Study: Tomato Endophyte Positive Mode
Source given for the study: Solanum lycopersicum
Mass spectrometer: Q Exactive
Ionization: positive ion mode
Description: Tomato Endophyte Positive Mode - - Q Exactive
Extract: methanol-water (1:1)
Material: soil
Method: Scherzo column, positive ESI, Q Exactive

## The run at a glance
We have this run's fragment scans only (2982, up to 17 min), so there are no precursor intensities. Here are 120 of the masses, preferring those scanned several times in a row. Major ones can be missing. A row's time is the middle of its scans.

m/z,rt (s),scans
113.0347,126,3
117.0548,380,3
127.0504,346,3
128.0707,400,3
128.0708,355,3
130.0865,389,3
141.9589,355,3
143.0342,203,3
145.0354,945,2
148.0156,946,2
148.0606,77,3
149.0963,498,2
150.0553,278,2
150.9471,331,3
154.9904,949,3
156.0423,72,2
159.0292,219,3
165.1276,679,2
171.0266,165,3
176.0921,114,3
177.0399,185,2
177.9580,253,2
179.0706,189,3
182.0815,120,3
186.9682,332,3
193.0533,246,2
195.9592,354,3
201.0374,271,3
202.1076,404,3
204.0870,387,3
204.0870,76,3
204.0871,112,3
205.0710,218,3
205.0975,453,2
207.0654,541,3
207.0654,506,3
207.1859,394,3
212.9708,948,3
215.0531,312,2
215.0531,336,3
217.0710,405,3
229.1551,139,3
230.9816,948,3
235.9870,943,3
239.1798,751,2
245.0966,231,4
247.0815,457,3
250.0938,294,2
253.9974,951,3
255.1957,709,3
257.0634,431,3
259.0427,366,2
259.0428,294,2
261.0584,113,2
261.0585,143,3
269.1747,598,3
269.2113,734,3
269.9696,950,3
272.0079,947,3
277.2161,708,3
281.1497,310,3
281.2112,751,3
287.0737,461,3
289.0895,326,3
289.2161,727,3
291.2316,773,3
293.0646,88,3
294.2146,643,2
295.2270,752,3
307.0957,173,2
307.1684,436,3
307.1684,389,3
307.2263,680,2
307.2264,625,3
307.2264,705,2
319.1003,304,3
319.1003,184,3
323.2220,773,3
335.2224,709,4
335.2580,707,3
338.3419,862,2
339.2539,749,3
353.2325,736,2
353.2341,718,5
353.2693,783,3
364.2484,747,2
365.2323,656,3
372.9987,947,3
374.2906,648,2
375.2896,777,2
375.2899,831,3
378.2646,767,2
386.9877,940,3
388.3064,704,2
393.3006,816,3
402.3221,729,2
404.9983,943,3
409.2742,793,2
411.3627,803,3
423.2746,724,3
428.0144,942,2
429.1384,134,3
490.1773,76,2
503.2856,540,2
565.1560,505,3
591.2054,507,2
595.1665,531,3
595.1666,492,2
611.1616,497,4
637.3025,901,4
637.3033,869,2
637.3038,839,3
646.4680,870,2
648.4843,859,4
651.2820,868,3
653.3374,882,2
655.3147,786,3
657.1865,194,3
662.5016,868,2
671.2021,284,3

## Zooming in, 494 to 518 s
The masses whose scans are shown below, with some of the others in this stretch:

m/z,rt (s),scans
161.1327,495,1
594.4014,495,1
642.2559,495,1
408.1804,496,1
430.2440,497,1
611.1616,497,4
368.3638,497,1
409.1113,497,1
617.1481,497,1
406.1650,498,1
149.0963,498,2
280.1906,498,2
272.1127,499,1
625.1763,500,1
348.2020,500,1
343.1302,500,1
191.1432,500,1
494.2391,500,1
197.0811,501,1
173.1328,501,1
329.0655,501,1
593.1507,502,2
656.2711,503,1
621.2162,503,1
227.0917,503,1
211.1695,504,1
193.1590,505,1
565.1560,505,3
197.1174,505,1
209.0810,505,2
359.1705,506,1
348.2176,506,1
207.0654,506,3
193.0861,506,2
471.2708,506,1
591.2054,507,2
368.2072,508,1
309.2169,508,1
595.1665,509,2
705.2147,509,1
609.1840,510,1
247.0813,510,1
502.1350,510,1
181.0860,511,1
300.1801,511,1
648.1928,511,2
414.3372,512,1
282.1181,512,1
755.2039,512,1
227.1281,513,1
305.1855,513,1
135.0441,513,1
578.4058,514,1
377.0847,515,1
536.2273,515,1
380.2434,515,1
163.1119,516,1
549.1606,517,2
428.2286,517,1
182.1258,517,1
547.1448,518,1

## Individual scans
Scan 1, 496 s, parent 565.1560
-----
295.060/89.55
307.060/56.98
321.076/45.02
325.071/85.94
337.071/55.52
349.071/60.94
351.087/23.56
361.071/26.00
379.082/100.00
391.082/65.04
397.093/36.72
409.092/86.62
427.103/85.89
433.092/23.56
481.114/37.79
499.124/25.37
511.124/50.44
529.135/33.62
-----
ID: C26H28O14, seen as [M+H]+. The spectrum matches Isoschaftoside, O=c1cc(-c2ccc(O)cc2)oc2c(C3OC(CO)C(O)C(O)C3O)c(O)c(C3OCC(O)C(O)C3O)c(O)c12 (MSI level 2). Belongs to Phenylpropanoids and polyketides > Flavonoids.
Assigned peaks:
529.135 C26H25O12+ (loss of 2 H2O)
511.124 C26H23O11+ (loss of 3 H2O)
499.124 C25H23O11+
481.114 C25H21O10+
433.092 C24H17O8+
427.103 C22H19O9+ (loss of C4H10O5)
397.093 C21H17O8+ (loss of C5H12O6)
351.087 C20H15O6+
337.071 C19H13O6+
325.071 C18H13O6+
321.076 C19H13O5+
307.060 C18H11O5+
295.060 C17H11O5+

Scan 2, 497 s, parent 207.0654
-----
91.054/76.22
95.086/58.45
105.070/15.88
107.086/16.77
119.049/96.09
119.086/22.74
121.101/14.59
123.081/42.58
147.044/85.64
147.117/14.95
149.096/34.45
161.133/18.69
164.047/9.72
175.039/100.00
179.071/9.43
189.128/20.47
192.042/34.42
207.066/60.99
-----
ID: Likely Sinapic acid, COc1cc(C=CC(=O)O)cc(OC)c1O (C11H12O5, [M+H-H2O]+). This scan alone may not settle the call.
Assigned peaks:
207.066 C11H11O4+ (precursor)
192.042 C10H8O4+•
179.071 C10H11O3+ (loss of CO)
175.039 C10H7O3+ (loss of CH4O)
147.044 C9H7O2+ coumaroyl acylium
123.081 C8H11O+ (loss of C3O3)
119.086 C9H11+ (loss of C2O4)
119.049 C8H7O+ (loss of C3H4O3)
107.086 C8H11+ (loss of C3O4)
105.070 C8H9+ (loss of C3H2O4)
91.054 C7H7+ benzyl/tropylium
Ranked candidates for C11H12O5 [M+H-H2O]+:
Sinapic acid, COc1cc(C=CC(=O)O)cc(OC)c1O: 74%
something else: 26%

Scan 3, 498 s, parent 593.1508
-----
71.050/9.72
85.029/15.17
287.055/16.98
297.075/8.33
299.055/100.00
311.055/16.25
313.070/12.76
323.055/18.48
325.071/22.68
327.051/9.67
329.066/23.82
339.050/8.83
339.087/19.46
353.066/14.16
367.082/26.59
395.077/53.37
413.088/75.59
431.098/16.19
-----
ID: Ion formula C27H29O15+; adduct and structure open. Class: Flavonoids.
Assigned peaks:
431.098 C21H19O10+ (loss of C6H10O5)
413.088 C21H17O9+ (loss of C6H12O6)
395.077 C21H15O8+ (loss of C6H14O7)
367.082 C20H15O7+
353.066 C19H13O7+
339.087 C19H15O6+
339.050 C18H11O7+
329.066 C17H13O7+
327.051 C17H11O7+
325.071 C18H13O6+
323.055 C18H11O6+
313.070 C17H13O6+
311.055 C17H11O6+
299.055 C16H11O6+
297.075 C17H13O5+
287.055 C15H11O6+
85.029 C4H5O2+
71.050 C4H7O+

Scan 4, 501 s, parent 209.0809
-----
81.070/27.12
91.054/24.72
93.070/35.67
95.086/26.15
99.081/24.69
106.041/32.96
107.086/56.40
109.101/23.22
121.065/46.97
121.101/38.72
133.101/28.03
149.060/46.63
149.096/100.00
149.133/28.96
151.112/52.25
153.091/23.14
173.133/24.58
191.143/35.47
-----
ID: Ion formula C11H13O4+; adduct and structure open.
Assigned peaks:
153.091 C9H13O2+ (loss of C2O2)
149.060 C9H9O2+ (loss of C2H4O2)
121.101 C9H13+ (loss of C2O4)
121.065 C8H9O+ (loss of C3H4O3)
109.101 C8H13+ (loss of C3O4)
107.086 C8H11+ (loss of C3H2O4)
106.041 C7H6O+•
95.086 C7H11+ (loss of C4H2O4)
93.070 C7H9+ (loss of C4H4O4)
91.054 C7H7+ (loss of C4H6O4)
81.070 C6H9+ (loss of C5H4O4)

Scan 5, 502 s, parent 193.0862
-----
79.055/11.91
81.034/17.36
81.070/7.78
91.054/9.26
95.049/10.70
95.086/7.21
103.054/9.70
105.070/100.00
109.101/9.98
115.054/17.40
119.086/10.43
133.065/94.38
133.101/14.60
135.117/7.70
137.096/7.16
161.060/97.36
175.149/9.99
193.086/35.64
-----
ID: Ion formula C11H13O3+; adduct and structure open.
Assigned peaks:
193.086 C11H13O3+ (precursor)
161.060 C10H9O2+ (loss of CH4O)
137.096 C9H13O+ (loss of C2O2)
133.065 C9H9O+ (loss of C2H4O2)
119.086 C9H11+ (loss of C2H2O3)
115.054 C9H7+ (loss of C2H6O3)
109.101 C8H13+ (loss of C3O3)
105.070 C8H9+ (loss of C3H4O3)
103.054 C8H7+ (loss of C3H6O3)
95.086 C7H11+ (loss of C4H2O3)
95.049 C6H7O+ (loss of C5H6O2)
91.054 C7H7+ (loss of C4H6O3)
81.070 C6H9+ (loss of C5H4O3)
81.034 C5H5O+ (loss of C6H8O2)
79.055 C6H7+ (loss of C5H6O3)

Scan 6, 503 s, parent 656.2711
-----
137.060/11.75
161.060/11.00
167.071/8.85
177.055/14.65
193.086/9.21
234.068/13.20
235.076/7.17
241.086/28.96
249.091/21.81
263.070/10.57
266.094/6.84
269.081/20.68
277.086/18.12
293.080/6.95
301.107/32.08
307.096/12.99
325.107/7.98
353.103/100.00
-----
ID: Ion C34H42NO12+, likely [M+NH4]+ of C34H38O12; structure open.
Assigned peaks:
353.103 C20H17O6+
325.107 C19H17O5+
307.096 C19H15O4+
301.107 C17H17O5+
293.080 C18H13O4+
277.086 C18H13O3+
269.081 C16H13O4+
263.070 C17H11O3+
249.091 C17H13O2+
241.086 C15H13O3+
235.076 C16H11O2+
234.068 C16H10O2+•
193.086 C11H13O3+
177.055 C10H9O3+
167.071 C9H11O3+
161.060 C10H9O2+
137.060 C8H9O2+

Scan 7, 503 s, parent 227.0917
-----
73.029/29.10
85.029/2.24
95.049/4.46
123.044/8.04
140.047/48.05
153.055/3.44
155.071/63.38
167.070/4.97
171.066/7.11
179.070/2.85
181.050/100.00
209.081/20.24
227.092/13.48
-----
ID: Likely COc1cc(C(=O)CCO)cc(OC)c1O (C11H14O5, [M+H]+). Class: Organooxygen compounds.
Assigned peaks:
227.092 C11H15O5+ (precursor)
209.081 C11H13O4+ (loss of H2O)
181.050 C9H9O4+ (loss of C2H6O)
171.066 C8H11O4+ (loss of C3H4O)
167.070 C9H11O3+ (loss of C2H4O2)
155.071 C8H11O3+ (loss of C3H4O2)
140.047 C7H8O3+•
123.044 C7H7O2+ (loss of C4H8O3)
95.049 C6H7O+ (loss of C5H8O4)
73.029 C3H5O2+ (loss of C8H10O3)
Ranked candidates for C11H14O5 [M+H]+:
COc1cc(C(=O)CCO)cc(OC)c1O: 73%
something else: 27%

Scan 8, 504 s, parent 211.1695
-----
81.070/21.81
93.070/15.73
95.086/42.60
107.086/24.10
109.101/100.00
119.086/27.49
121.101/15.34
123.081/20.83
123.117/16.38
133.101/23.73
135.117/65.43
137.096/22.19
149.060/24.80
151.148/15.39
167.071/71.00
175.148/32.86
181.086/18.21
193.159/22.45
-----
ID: Ion C13H23O2+, likely [M+H]+ of C13H22O2; structure open.
Assigned peaks:
193.159 C13H21O+ (loss of H2O)
175.148 C13H19+ (loss of 2 H2O)
151.148 C11H19+ (loss of C2H4O2)
137.096 C9H13O+ (loss of C4H10O)
135.117 C10H15+ (loss of C3H8O2)
133.101 C10H13+
123.117 C9H15+ (loss of C4H8O2)
123.081 C8H11O+ (loss of C5H12O)
121.101 C9H13+ (loss of C4H10O2)
109.101 C8H13+ (loss of C5H10O2)
107.086 C8H11+ (loss of C5H12O2)
95.086 C7H11+ (loss of C6H12O2)
93.070 C7H9+ (loss of C6H14O2)
81.070 C6H9+ (loss of C7H14O2)

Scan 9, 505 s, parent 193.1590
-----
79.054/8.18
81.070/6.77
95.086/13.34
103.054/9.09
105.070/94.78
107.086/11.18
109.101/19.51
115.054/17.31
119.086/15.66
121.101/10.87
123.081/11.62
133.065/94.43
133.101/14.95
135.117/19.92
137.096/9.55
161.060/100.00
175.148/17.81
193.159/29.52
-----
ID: Ion formula C13H21O+; adduct and structure open.
Assigned peaks:
193.159 C13H21O+ (precursor)
175.148 C13H19+ (loss of H2O)
137.096 C9H13O+ (loss of C4H8)
135.117 C10H15+ (loss of C3H6O)
133.101 C10H13+ (loss of C3H8O)
123.081 C8H11O+ (loss of C5H10)
121.101 C9H13+ (loss of C4H8O)
119.086 C9H11+ (loss of C4H10O)
109.101 C8H13+ (loss of C5H8O)
107.086 C8H11+ (loss of C5H10O)
105.070 C8H9+ (loss of C5H12O)
103.054 C8H7+
95.086 C7H11+ (loss of C6H10O)
81.070 C6H9+ (loss of C7H12O)
79.054 C6H7+ (loss of C7H14O)

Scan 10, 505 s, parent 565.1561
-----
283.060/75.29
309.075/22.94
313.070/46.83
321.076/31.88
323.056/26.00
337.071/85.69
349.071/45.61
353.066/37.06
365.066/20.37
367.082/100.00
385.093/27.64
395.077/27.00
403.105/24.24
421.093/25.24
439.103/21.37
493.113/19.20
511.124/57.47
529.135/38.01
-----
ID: Likely O=c1cc(-c2ccc(O)cc2)oc2c(C3OC(CO)C(O)C(O)C3O)c(O)c(C3OC(CO)C(O)C3O)c(O)c12 or a close isomer (C26H28O14, [M+H]+). Class: Flavonoids.
Assigned peaks:
529.135 C26H25O12+ (loss of 2 H2O)
511.124 C26H23O11+ (loss of 3 H2O)
493.113 C26H21O10+
439.103 C23H19O9+
421.093 C23H17O8+
403.105 C20H19O9+ (loss of C6H10O5)
385.093 C20H17O8+ (loss of C6H12O6)
367.082 C20H15O7+ (loss of C6H14O7)
353.066 C19H13O7+
337.071 C19H13O6+
323.056 C18H11O6+
321.076 C19H13O5+
313.070 C17H13O6+
309.075 C18H13O5+
283.060 C16H11O5+

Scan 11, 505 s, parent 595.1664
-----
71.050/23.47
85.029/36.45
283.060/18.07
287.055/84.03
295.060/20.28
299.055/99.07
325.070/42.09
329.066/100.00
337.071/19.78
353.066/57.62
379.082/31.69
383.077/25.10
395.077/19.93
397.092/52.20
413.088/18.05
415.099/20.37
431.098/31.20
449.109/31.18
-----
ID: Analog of isovitexin 2''-O-rhamnoside (CC1OC(OC2C(c3c(O)cc4oc(-c5ccc(O)cc5)cc(=O)c4c3O)OC(CO)C(O)C2O)C(O)C(O)C1O); mass difference +15.9949, +O. That gives C27H30O15 ([M+H]+). The formula is firmer than the structure.
Assigned peaks:
449.109 C21H21O11+ (loss of C6H10O4)
431.098 C21H19O10+ (loss of C6H12O5)
413.088 C21H17O9+ (loss of C6H14O6)
397.092 C21H17O8+ (loss of C6H14O7)
383.077 C20H15O8+
353.066 C19H13O7+
337.071 C19H13O6+
329.066 C17H13O7+
325.070 C18H13O6+
299.055 C16H11O6+
295.060 C17H11O5+
287.055 C15H11O6+
283.060 C16H11O5+
85.029 C4H5O2+
71.050 C4H7O+

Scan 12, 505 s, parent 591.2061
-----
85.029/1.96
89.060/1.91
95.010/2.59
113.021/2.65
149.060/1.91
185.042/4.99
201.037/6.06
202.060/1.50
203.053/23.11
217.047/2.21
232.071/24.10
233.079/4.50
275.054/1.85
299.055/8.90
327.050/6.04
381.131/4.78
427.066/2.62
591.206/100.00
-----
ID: Ion C27H36NaO13+, likely [M+Na]+ of C27H36O13; structure open.
Assigned peaks:
591.206 C27H36NaO13+ (precursor)
381.131 C20H22NaO6+
299.055 C16H11O6+
233.079 C11H14NaO4+
232.071 C11H13NaO4+•
217.047 C10H10NaO4+
203.053 C6H12NaO6+
201.037 C6H10NaO6+
185.042 C6H10NaO5+
149.060 C9H9O2+
113.021 C3H6NaO3+
95.010 C3H4NaO2+
89.060 C4H9O2+
85.029 C4H5O2+
Ranked candidates for C27H36O13 [M+Na]+:
Guaiacylglycerol beta-sinapyl ether 7-O-glucoside, COc1cc(C(OC2OC(CO)C(O)C(O)C2O)C(CO)Oc2c(OC)cc(C=CCO)cc2OC)ccc1O: 46%
COc1cc(C=CCO)ccc1OC(CO)C(OC1OC(CO)C(O)C(O)C1O)c1cc(OC)c(O)c(OC)c1: 13%
Citrusin B, COc1cc(C(O)C(CO)Oc2c(OC)cc(C=CCO)cc2OC)ccc1OC1OC(CO)C(O)C(O)C1O: 6%
something else: 35%

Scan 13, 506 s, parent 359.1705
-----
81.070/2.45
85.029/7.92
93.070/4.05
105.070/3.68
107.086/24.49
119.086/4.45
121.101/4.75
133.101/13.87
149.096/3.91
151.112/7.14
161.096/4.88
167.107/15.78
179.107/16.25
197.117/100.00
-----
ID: Ion C17H27O8+, likely [M+H]+ of C17H26O8; structure open.
Assigned peaks:
197.117 C11H17O3+ (loss of C6H10O5)
179.107 C11H15O2+ (loss of C6H12O6)
167.107 C10H15O2+ (loss of C7H12O6)
161.096 C11H13O+ (loss of C6H14O7)
151.112 C10H15O+
133.101 C10H13+
121.101 C9H13+
119.086 C9H11+
107.086 C8H11+
93.070 C7H9+
85.029 C4H5O2+

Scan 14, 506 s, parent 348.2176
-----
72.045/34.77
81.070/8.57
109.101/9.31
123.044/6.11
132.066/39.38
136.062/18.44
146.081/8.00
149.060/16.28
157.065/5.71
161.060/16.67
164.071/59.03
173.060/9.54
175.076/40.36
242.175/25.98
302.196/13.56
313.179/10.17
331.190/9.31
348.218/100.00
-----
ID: Ion formula C20H30NO4+; adduct and structure open.
Assigned peaks:
348.218 C20H30NO4+ (precursor)
331.190 C20H27O4+ (loss of NH3)
313.179 C20H25O3+ (loss of H2O + NH3)
242.175 C13H24NO3+ (loss of C7H6O)
175.076 C11H11O2+ (loss of C9H19NO2)
173.060 C11H9O2+ (loss of C9H21NO2)
164.071 C9H10NO2+ (loss of C11H20O2)
161.060 C10H9O2+ (loss of C10H21NO2)
157.065 C11H9O+ (loss of C9H21NO3)
149.060 C9H9O2+ (loss of C11H21NO2)
146.081 C6H12NO3+
132.066 C5H10NO3+
123.044 C7H7O2+
109.101 C8H13+
81.070 C6H9+
72.045 C3H6NO+

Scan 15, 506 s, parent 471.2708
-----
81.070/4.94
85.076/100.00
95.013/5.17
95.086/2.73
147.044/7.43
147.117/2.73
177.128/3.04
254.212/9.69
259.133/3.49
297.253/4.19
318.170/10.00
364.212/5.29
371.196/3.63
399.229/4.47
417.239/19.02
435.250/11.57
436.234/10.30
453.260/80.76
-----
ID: Tentative composition C23H39N2O8+.
Assigned peaks:
453.260 C23H37N2O7+ (loss of H2O)
436.234 C23H34NO7+ (loss of H2O + NH3)
435.250 C23H35N2O6+ (loss of 2 H2O)
417.239 C23H33N2O5+ (loss of 3 H2O)
399.229 C23H31N2O4+
364.212 C20H30NO5+ (loss of C3H9NO3)
297.253 C17H33N2O2+ (loss of C6H6O6)
254.212 C15H28NO2+
147.044 C9H7O2+
95.013 C5H3O2+
85.076 C4H9N2+
81.070 C6H9+

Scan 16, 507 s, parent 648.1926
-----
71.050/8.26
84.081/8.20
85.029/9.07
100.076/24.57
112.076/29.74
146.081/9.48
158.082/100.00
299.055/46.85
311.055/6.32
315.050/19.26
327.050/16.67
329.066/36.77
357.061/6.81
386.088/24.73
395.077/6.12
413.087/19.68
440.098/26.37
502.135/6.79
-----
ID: Candidate ion formulas, none certain: C30H34NO15+, score 0.79. Assuming C30H34NO15+: assigned product ions: 502.135 C24H24NO11+, 440.098 C22H18NO9+, 413.087 C21H17O9+, 395.077 C21H15O8+, 386.088 C19H16NO8+, 357.061 C18H13O8+, 329.066 C17H13O7+, 327.050 C17H11O7+, 315.050 C16H11O7+, 311.055 C17H11O6+, 299.055 C16H11O6+, 158.082 C7H12NO3+, 85.029 C4H5O2+, 71.050 C4H7O+. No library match.

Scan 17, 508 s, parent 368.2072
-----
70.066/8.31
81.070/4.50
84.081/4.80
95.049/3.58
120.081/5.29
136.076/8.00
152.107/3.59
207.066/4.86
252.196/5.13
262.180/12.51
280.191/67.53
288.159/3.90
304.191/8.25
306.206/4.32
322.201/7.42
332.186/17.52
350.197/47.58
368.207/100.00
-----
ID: Ion C19H30NO6+, likely [M+H]+ of C19H29NO6; structure open.
Assigned peaks:
368.207 C19H30NO6+ (precursor)
350.197 C19H28NO5+ (loss of H2O)
332.186 C19H26NO4+ (loss of 2 H2O)
322.201 C18H28NO4+ (loss of CH2O2)
306.206 C18H28NO3+ (loss of CH2O3)
304.191 C18H26NO3+ (loss of CH2O2 + H2O)
288.159 C17H22NO3+
280.191 C16H26NO3+ (loss of C3H4O3)
262.180 C16H24NO2+ (loss of C3H6O4)
252.196 C15H26NO2+ (loss of C4H4O4)
207.066 C11H11O4+ (loss of C8H19NO2)
152.107 C9H14NO+
136.076 C8H10NO+
120.081 C8H10N+
95.049 C6H7O+
84.081 C5H10N+
81.070 C6H9+
70.066 C4H8N+

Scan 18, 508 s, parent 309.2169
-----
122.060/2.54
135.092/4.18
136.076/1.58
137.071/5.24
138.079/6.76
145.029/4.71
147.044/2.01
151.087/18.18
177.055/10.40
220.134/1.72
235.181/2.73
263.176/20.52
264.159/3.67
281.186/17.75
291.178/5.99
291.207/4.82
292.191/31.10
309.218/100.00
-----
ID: Formula only (level 4): C17H28N2O3, [M+H]+.
Assigned peaks:
309.218 C17H29N2O3+ (precursor)
292.191 C17H26NO3+ (loss of NH3)
291.207 C17H27N2O2+ (loss of H2O)
281.186 C15H25N2O3+ (loss of C2H4)
264.159 C15H22NO3+ (loss of C2H7N)
263.176 C15H23N2O2+ (loss of C2H6O)
235.181 C14H23N2O+ (loss of C3H6O2)
220.134 C13H18NO2+ (loss of C4H11NO)
151.087 C8H11N2O+ (loss of C9H18O2)
147.044 C9H7O2+
145.029 C9H5O2+
138.079 C7H10N2O+•
137.071 C7H9N2O+ (loss of C10H20O2)
136.076 C8H10NO+ (loss of C9H19NO2)
135.092 C8H11N2+ (loss of C9H18O3)
122.060 C7H8NO+ (loss of C10H21NO2)

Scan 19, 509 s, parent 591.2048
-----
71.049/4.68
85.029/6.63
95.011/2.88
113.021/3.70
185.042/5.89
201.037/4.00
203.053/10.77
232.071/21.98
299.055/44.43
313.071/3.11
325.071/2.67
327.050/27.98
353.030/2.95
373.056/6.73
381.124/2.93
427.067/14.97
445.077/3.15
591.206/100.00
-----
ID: [M+Na]+ of C27H36O13; a weak lead is COc1cc(C(O)C(CO)Oc2c(OC)cc(C=CCOC3OC(CO)C(O)C(O)C3O)cc2OC)ccc1O or something close to it.
Assigned peaks:
591.206 C27H36NaO13+ (precursor)
445.077 C19H18NaO11+ (loss of C8H18O2)
325.071 C18H13O6+
313.071 C17H13O6+
299.055 C16H11O6+
232.071 C11H13NaO4+•
203.053 C6H12NaO6+
201.037 C6H10NaO6+
185.042 C6H10NaO5+
113.021 C3H6NaO3+
95.011 C3H4NaO2+
85.029 C4H5O2+
71.049 C4H7O+

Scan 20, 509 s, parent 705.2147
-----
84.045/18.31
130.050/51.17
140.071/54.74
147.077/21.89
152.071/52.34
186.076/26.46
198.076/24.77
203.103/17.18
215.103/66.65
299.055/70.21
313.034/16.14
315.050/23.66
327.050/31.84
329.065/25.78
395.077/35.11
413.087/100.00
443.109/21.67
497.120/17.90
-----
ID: Fragments with one fitting formula: 152.071 C8H10NO2+, 147.077 C5H11N2O3+, 140.071 C7H10NO2+, 130.050 C5H8NO3+, 84.045 C4H6NO+. Candidate ion formulas, none certain: C32H37N2O16+, score 0.08. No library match.

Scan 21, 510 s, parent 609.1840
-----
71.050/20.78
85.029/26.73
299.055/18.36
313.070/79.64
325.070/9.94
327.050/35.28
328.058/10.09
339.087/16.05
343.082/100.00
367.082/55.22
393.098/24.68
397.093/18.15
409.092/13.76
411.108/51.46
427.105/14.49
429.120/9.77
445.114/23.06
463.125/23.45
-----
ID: [M+H]+ of C28H32O15; a weak lead is COc1cc2oc(-c3ccc(O)c(O)c3)cc(=O)c2c(O)c1C1OC(CO)C(O)C(O)C1OC1OC(C)C(O)C(O)C1O or something close to it. Class: Flavonoids.
Assigned peaks:
463.125 C22H23O11+ (loss of C6H10O4)
445.114 C22H21O10+ (loss of C6H12O5)
429.120 C22H21O9+ (loss of C6H12O6)
411.108 C22H19O8+ (loss of C6H14O7)
397.093 C21H17O8+
367.082 C20H15O7+
343.082 C18H15O7+
339.087 C19H15O6+
328.058 C17H12O7+•
327.050 C17H11O7+
325.070 C18H13O6+
313.070 C17H13O6+
299.055 C16H11O6+
85.029 C4H5O2+
71.050 C4H7O+

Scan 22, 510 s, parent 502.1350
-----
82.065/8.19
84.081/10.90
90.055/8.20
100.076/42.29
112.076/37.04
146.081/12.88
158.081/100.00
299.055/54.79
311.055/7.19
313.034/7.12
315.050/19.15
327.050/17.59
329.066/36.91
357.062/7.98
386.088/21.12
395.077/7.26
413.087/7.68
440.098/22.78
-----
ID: Ion C24H24NO11+, likely [M+H]+ of C24H23NO11; structure open.
Assigned peaks:
440.098 C22H18NO9+ (loss of C2H6O2)
413.087 C21H17O9+ (loss of C3H7NO2)
395.077 C21H15O8+ (loss of C3H9NO3)
386.088 C19H16NO8+ (loss of C5H8O3)
357.062 C18H13O8+ (loss of C6H11NO3)
329.066 C17H13O7+ (loss of C7H11NO4)
327.050 C17H11O7+ (loss of C7H13NO4)
315.050 C16H11O7+ (loss of C8H13NO4)
313.034 C16H9O7+ (loss of C8H15NO4)
311.055 C17H11O6+ (loss of C7H13NO5)
299.055 C16H11O6+
158.081 C7H12NO3+
146.081 C6H12NO3+
112.076 C6H10NO+
100.076 C5H10NO+
90.055 C3H8NO2+
84.081 C5H10N+
82.065 C5H8N+

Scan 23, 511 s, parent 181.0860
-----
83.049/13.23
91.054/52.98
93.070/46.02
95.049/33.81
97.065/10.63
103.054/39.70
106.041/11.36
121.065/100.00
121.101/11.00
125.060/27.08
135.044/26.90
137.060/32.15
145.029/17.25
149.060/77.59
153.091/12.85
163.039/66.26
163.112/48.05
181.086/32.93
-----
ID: Ion formula C10H13O3+; adduct and structure open.
Assigned peaks:
181.086 C10H13O3+ (precursor)
153.091 C9H13O2+ (loss of CO)
149.060 C9H9O2+ (loss of CH4O)
137.060 C8H9O2+ (loss of C2H4O)
135.044 C8H7O2+ (loss of C2H6O)
125.060 C7H9O2+ (loss of C3H4O)
121.065 C8H9O+ (loss of C2H4O2)
106.041 C7H6O+•
103.054 C8H7+ (loss of C2H6O3)
97.065 C6H9O+ (loss of C4H4O2)
95.049 C6H7O+ (loss of C4H6O2)
93.070 C7H9+ (loss of C3H4O3)
91.054 C7H7+ (loss of C3H6O3)
83.049 C5H7O+ (loss of C5H6O2)

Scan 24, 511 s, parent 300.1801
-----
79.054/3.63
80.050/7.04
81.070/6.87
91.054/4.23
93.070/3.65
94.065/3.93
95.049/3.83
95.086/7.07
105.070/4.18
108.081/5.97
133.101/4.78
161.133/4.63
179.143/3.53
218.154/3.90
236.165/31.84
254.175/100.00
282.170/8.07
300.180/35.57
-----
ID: Ion formula C15H26NO5+; adduct and structure open.
Assigned peaks:
300.180 C15H26NO5+ (precursor)
282.170 C15H24NO4+ (loss of H2O)
254.175 C14H24NO3+ (loss of CH2O2)
236.165 C14H22NO2+ (loss of CH2O2 + H2O)
161.133 C12H17+ (loss of C3H9NO5)
133.101 C10H13+ (loss of C5H13NO5)
108.081 C7H10N+ (loss of C8H16O5)
105.070 C8H9+ (loss of C7H17NO5)
95.086 C7H11+
91.054 C7H7+
81.070 C6H9+
80.050 C5H6N+

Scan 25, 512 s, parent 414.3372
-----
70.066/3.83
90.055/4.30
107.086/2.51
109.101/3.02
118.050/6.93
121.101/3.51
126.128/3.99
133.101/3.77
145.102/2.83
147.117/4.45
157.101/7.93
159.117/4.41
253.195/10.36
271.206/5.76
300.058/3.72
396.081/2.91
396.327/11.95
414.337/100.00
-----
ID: Formula C27H43NO2, ion [M+H]+. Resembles Solasodine (CC1CCC2(NC1)OC1CC3C4CC=C5CC(O)CCC5(C)C4CCC3(C)C1C2C) but not peak for peak; possibly an isomer. Compound class: Lipids and lipid-like molecules > Steroids and steroid derivatives.
Assigned peaks:
414.337 C27H44NO2+ (precursor)
396.327 C27H42NO+ (loss of H2O)
271.206 C19H27O+ (loss of C8H17NO)
253.195 C19H25+ (loss of C8H19NO2)
159.117 C12H15+
157.101 C12H13+
147.117 C11H15+
145.102 C11H13+
133.101 C10H13+
126.128 C8H16N+
121.101 C9H13+
109.101 C8H13+
107.086 C8H11+
70.066 C4H8N+

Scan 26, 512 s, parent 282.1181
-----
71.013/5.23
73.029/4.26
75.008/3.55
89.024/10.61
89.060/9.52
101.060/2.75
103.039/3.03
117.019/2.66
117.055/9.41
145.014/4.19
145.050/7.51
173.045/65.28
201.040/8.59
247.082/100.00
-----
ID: Ion C10H20NO8+, likely [M+NH4]+ of C10H16O8; structure open.
Assigned peaks:
247.082 C10H15O7+ (loss of H2O + NH3)
201.040 C8H9O6+
173.045 C7H9O5+
145.050 C6H9O4+ (loss of C4H11NO4)
145.014 C5H5O5+
117.055 C5H9O3+ (loss of C5H11NO5)
89.060 C4H9O2+ (loss of C6H11NO6)
89.024 C3H5O3+ (loss of C7H15NO5)
73.029 C3H5O2+
71.013 C3H3O2+

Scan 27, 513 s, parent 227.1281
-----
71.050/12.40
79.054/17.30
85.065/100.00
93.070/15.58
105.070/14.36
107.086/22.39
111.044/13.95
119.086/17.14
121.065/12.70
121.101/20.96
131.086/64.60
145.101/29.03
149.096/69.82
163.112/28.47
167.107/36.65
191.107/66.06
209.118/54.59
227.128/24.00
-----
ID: Likely 12-hydroxyjasmonic acid, O=C(O)CC1CCC(=O)C1CC=CCCO (C12H18O4, [M+H]+). Class: Fatty Acyls.
Assigned peaks:
227.128 C12H19O4+ (precursor)
209.118 C12H17O3+ (loss of H2O)
191.107 C12H15O2+ (loss of 2 H2O)
167.107 C10H15O2+ (loss of C2H4O2)
163.112 C11H15O+ (loss of CH2O2 + H2O)
149.096 C10H13O+ (loss of C2H6O3)
145.101 C11H13+
131.086 C10H11+
121.101 C9H13+ (loss of C3H6O4)
121.065 C8H9O+ (loss of C4H10O3)
119.086 C9H11+ (loss of C3H8O4)
111.044 C6H7O2+ (loss of C6H12O2)
107.086 C8H11+ (loss of C4H8O4)
105.070 C8H9+ (loss of C4H10O4)
93.070 C7H9+ (loss of C5H10O4)
85.065 C5H9O+ (loss of C7H10O3)
79.054 C6H7+ (loss of C6H12O4)
71.050 C4H7O+ (loss of C8H12O3)
Ranked candidates for C12H18O4 [M+H]+:
12-hydroxyjasmonic acid, O=C(O)CC1CCC(=O)C1CC=CCCO: 87%
5-[2-(5-acetyloxolan-2-yl)ethyl]oxolan-2-one, CC(=O)C1CCC(CCC2CCC(=O)O2)O1: 3%
something else: 10%

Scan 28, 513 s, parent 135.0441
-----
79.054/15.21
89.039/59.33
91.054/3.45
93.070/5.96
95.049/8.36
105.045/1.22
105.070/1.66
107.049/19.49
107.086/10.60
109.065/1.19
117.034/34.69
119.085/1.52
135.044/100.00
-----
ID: Ion formula C8H7O2+; adduct and structure open.
Assigned peaks:
135.044 C8H7O2+ (precursor)
117.034 C8H5O+ (loss of H2O)
107.049 C7H7O+ (loss of CO)
91.054 C7H7+ (loss of CO2)
89.039 C7H5+ (loss of CH2O2)
79.054 C6H7+ (loss of C2O2)

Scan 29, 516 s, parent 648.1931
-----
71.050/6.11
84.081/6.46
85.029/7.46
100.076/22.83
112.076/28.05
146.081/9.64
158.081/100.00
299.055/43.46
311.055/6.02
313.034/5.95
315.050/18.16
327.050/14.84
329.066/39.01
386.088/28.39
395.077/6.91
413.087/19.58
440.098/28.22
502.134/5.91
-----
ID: Candidate ion formulas, none certain: C30H34NO15+, score 0.78. Assuming C30H34NO15+: assigned ions: 502.134 C24H24NO11+, 440.098 C22H18NO9+, 413.087 C21H17O9+, 395.077 C21H15O8+, 386.088 C19H16NO8+, 329.066 C17H13O7+, 327.050 C17H11O7+, 315.050 C16H11O7+, 313.034 C16H9O7+, 311.055 C17H11O6+, 299.055 C16H11O6+, 158.081 C7H12NO3+, 85.029 C4H5O2+, 71.050 C4H7O+. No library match.

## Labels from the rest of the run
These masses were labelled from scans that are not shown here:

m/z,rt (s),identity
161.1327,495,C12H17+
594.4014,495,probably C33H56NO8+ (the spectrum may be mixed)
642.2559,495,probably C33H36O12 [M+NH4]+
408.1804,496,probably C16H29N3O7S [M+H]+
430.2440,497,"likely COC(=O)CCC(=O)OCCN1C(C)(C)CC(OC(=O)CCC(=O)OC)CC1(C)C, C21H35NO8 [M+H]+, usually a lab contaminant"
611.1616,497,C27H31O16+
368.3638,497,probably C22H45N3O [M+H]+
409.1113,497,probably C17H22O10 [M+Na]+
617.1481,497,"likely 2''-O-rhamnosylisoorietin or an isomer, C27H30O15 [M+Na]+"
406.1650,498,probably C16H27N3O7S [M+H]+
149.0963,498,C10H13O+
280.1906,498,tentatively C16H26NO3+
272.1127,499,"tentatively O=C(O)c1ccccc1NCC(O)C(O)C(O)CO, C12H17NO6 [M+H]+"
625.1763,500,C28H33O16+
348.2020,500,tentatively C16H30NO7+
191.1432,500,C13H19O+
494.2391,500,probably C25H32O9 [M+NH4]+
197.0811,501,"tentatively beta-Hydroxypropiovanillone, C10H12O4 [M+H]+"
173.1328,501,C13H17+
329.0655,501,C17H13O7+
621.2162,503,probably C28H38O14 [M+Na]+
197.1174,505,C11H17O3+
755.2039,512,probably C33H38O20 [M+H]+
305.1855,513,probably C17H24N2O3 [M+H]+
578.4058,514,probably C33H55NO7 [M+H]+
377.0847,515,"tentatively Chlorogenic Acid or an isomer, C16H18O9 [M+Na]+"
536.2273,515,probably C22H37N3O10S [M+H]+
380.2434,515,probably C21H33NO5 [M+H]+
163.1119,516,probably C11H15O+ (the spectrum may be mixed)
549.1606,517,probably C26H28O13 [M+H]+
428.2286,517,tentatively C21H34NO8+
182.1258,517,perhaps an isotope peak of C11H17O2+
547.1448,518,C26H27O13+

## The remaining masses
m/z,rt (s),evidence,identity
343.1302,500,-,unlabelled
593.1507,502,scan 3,C27H29O15+
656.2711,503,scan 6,probably C34H38O12 [M+NH4]+
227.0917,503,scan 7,"likely COc1cc(C(=O)CCO)cc(OC)c1O, C11H14O5 [M+H]+"
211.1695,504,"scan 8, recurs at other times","probably C13H22O2 [M+H]+ (perhaps background, or a peak's tail)"
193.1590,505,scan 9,C13H21O+
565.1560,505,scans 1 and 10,"putatively Isoschaftoside, C26H28O14 [M+H]+"
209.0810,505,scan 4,C11H13O4+
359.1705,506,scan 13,probably C17H26O8 [M+H]+
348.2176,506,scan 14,C20H30NO4+
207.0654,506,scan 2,"likely Sinapic acid, C11H12O5 [M+H-H2O]+"
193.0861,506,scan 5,C11H13O3+
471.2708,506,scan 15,tentatively C23H39N2O8+
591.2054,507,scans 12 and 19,"tentatively COc1cc(C(O)C(CO)Oc2c(OC)cc(C=CCOC3OC(CO)C(O)C(O)C3O)cc2OC)ccc1O or an isomer, C27H36O13 [M+Na]+"
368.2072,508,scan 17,probably C19H29NO6 [M+H]+
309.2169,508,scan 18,probably C17H28N2O3 [M+H]+
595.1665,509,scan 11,probably C27H30O15 [M+H]+
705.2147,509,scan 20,unlabelled
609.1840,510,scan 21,"tentatively COc1cc2oc(-c3ccc(O)c(O)c3)cc(=O)c2c(O)c1C1OC(CO)C(O)C(O)C1OC1OC(C)C(O)C(O)C1O or an isomer, C28H32O15 [M+H]+"
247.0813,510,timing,probably [M+H-H2O]+ of the molecule that gives 282.1181 (C10H16O8)
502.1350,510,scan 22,probably C24H23NO11 [M+H]+
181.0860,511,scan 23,C10H13O3+
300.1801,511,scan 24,C15H26NO5+
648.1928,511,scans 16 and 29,unlabelled
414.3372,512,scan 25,"tentatively Solasodine or an isomer, C27H43NO2 [M+H]+"
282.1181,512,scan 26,probably C10H16O8 [M+NH4]+
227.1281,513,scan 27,"likely 12-hydroxyjasmonic acid, C12H18O4 [M+H]+"
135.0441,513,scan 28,C8H7O2+

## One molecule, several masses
- At 512 s, 2 masses probably come from one molecule, C10H16O8: 282.1181 [M+NH4]+ and 247.0813 [M+H-H2O]+.